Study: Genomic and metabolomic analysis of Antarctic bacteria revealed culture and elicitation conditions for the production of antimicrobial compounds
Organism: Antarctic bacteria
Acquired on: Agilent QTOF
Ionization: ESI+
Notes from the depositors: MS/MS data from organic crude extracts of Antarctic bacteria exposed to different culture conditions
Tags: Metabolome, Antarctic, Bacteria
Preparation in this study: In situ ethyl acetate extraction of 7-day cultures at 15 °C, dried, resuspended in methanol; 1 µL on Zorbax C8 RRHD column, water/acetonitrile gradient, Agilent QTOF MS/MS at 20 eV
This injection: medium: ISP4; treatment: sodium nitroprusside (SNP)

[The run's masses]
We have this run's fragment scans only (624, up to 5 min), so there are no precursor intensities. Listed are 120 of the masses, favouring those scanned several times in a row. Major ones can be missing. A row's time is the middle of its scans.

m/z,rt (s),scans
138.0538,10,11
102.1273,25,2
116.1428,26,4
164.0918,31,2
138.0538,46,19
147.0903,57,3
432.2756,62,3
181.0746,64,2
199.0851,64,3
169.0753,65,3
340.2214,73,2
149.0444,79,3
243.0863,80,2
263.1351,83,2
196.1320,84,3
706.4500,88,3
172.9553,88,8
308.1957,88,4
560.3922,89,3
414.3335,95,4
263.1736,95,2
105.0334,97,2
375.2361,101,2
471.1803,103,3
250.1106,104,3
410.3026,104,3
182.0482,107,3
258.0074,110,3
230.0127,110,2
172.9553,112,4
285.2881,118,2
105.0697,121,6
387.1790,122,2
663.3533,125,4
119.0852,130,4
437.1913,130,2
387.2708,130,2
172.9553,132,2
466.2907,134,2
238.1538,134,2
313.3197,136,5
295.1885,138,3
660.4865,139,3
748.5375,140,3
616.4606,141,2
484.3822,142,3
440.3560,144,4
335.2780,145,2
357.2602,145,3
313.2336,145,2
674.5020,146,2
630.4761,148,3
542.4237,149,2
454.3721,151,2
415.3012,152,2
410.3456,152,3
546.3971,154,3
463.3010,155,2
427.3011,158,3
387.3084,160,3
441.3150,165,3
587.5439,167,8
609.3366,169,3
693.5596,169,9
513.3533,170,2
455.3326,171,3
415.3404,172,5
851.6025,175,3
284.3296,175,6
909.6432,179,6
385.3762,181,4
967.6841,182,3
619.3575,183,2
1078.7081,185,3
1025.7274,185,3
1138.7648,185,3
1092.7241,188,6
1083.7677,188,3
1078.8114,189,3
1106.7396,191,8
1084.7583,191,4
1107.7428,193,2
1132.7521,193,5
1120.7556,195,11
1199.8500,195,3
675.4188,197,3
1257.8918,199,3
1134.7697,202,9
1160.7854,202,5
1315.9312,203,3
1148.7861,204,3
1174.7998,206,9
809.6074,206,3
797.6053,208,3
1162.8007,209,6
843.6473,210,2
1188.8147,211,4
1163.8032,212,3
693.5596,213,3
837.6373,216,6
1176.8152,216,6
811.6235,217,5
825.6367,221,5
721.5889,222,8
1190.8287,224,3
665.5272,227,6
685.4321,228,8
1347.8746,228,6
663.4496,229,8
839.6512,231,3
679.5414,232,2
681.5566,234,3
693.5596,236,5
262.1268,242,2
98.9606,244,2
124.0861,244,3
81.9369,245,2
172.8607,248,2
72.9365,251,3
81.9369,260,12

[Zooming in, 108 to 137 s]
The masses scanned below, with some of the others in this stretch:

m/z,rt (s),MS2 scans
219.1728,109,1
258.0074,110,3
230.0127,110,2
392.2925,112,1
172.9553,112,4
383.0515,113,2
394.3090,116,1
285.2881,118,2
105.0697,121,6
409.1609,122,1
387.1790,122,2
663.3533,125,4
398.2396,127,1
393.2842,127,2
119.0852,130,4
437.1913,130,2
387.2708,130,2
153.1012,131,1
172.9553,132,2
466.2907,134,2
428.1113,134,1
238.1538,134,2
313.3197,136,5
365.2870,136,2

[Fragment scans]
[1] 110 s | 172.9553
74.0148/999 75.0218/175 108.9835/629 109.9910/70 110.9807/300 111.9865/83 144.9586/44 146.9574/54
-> Tentative composition C7H3Cl2O+.
Annotated peaks: m/z 144.9586 C6H3Cl2+ loss of CO
Ranked candidates for C7H4Cl2O2 [M+H-H2O]+: 27% 2,6-dichlorobenzoic acid, O=C(O)c1c(Cl)cccc1Cl; 73% not listed

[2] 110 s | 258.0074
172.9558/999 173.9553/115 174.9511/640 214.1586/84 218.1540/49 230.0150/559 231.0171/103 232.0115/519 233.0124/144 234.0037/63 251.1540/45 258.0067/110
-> Tentative composition C11H10Cl2NO2+.
Annotated peaks: m/z 258.0067 C11H10Cl2NO2+ (precursor); m/z 230.0150 C10H10Cl2NO+ loss of CO; m/z 172.9558 C7H3Cl2O+ loss of C4H7NO
Ranked candidates for C11H11Cl2NO3 [M+H-H2O]+: 8% 2-[(3,5-dichlorobenzoyl)amino]-2-methylpropanoic acid, CC(C)(NC(=O)c1cc(Cl)cc(Cl)c1)C(=O)O; 5% 2-[(2,5-dichlorobenzoyl)amino]-2-methylpropanoic acid, CC(C)(NC(=O)c1cc(Cl)ccc1Cl)C(=O)O; 4% 2-[(2,3-dichlorobenzoyl)amino]-2-methylpropanoic acid, CC(C)(NC(=O)c1cccc(Cl)c1Cl)C(=O)O; 4% 2-[(2,6-dichlorobenzoyl)amino]-2-methylpropanoic acid, CC(C)(NC(=O)c1c(Cl)cccc1Cl)C(=O)O; 79% not listed

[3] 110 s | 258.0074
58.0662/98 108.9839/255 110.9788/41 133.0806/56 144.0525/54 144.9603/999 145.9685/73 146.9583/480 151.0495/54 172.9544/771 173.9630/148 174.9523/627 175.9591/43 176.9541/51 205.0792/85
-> The ion is C11H10Cl2NO2+.
Annotated peaks: m/z 172.9544 C7H3Cl2O+ loss of C4H7NO; m/z 144.9603 C6H3Cl2+; m/z 58.0662 C3H8N+

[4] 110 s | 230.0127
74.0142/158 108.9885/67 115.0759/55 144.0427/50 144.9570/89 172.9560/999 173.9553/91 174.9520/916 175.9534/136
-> Tentative composition C10H10Cl2NO+. Class: Benzene and substituted derivatives.
Annotated peaks: m/z 172.9560 C7H3Cl2O+ loss of C3H7N

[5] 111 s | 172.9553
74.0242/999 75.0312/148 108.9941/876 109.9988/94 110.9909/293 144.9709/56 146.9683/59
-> Tentative composition C7H3Cl2O+. This scan alone may not settle the call. Much of the strong signal is not assigned to this ion.

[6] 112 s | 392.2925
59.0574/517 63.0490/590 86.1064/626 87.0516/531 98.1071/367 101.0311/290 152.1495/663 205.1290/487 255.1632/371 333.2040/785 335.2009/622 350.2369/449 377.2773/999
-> Tentative composition C27H38NO+. This ion alone may not settle the call.

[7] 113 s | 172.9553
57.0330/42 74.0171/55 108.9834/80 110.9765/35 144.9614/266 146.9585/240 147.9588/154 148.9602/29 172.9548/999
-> Tentative composition C7H3Cl2O+. Possibly formed in the source.

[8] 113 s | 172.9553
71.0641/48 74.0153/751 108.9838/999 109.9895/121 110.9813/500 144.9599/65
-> Tentative composition C7H3Cl2O+.
Annotated peaks: m/z 144.9599 C6H3Cl2+ loss of CO
Ranked candidates for C7H4Cl2O2 [M+H-H2O]+: 27% 2,6-dichlorobenzoic acid, O=C(O)c1c(Cl)cccc1Cl; 73% not listed

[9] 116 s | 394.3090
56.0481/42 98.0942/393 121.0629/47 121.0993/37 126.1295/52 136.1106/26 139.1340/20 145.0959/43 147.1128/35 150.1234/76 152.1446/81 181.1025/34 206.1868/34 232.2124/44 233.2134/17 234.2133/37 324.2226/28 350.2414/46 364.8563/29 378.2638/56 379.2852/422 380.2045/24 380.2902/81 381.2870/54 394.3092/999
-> Tentative composition C27H40NO+. This scan alone may not settle the call.

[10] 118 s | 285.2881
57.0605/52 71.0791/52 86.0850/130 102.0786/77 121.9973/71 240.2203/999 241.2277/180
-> The ion is C17H37N2O+. This scan alone may not settle the call.

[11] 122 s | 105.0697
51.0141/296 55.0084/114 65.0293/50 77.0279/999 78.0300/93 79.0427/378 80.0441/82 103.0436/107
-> Tentative composition C8H9+. This scan alone may not settle the call. Much of the strong signal is not assigned to this ion.

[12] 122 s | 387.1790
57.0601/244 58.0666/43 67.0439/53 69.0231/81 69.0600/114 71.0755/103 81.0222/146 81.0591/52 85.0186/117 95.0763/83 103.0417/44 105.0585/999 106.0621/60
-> The ion is C22H27O6+. This scan alone may not settle the call. Much of the strong signal is not assigned to this ion.

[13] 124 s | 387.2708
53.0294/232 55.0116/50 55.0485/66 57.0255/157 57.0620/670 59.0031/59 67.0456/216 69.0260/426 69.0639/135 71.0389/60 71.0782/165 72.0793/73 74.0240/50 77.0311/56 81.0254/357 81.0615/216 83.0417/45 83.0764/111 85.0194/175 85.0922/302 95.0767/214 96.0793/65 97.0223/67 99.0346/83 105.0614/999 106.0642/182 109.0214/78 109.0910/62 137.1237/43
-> Tentative composition C21H39O6+. This scan alone may not settle the call. Much of the strong signal is not assigned to this ion.

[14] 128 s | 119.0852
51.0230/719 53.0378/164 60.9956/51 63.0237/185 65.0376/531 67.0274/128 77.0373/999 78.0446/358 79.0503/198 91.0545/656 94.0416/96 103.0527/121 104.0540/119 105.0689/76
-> The ion is C9H11+.
Annotated peaks: m/z 105.0689 C8H9+ loss of CH2; m/z 103.0527 C8H7+ loss of CH4; m/z 91.0545 C7H7+ loss of C2H4; m/z 77.0373 C6H5+ loss of C3H6; m/z 65.0376 C5H5+ loss of C4H6; m/z 63.0237 C5H3+ loss of C4H8; m/z 53.0378 C4H5+ loss of C5H6; m/z 51.0230 C4H3+ loss of C5H8

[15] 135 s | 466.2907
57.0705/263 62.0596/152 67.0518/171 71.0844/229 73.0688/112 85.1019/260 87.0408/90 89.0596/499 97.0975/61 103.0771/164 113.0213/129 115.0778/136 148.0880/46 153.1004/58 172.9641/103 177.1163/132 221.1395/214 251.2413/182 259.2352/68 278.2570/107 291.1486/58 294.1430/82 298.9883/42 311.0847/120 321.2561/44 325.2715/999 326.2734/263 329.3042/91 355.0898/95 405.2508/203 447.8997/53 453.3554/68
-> Level 3: LPE 17:1 | C22H44NO7P | [M+H]+.
Annotated peaks: m/z 329.3042 C20H41O3+; m/z 325.2715 C20H37O3+; m/z 321.2561 C17H38O3P+; m/z 294.1430 C12H25NO5P+; m/z 113.0213 C5H5O3+; m/z 89.0596 C4H9O2+; m/z 85.1019 C6H13+; m/z 71.0844 C5H11+; m/z 62.0596 C2H8NO+; m/z 57.0705 C4H9+

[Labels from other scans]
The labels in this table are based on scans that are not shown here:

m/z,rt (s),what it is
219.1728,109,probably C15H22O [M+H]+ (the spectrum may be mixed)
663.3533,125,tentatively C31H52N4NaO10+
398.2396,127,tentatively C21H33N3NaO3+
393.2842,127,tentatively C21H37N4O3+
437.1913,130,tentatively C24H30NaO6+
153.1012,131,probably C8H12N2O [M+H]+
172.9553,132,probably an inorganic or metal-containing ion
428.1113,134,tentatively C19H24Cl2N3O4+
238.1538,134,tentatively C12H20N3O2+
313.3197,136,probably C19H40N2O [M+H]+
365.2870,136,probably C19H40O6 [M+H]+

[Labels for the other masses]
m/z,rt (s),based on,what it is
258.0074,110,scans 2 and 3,tentatively C11H10Cl2NO2+
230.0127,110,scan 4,tentatively C10H10Cl2NO+
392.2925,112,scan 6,tentatively C27H38NO+
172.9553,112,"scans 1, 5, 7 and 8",tentatively C7H3Cl2O+
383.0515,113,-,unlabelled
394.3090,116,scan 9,tentatively C27H40NO+
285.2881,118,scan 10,probably C17H37N2O+
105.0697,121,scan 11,tentatively C8H9+ (the spectrum may be mixed)
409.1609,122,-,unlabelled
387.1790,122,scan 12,probably C22H27O6+ (the spectrum may be mixed)
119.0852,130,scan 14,C9H11+
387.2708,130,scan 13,tentatively C21H39O6+ (the spectrum may be mixed)
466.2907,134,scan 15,"LPE 17:1, C22H44NO7P [M+H]+"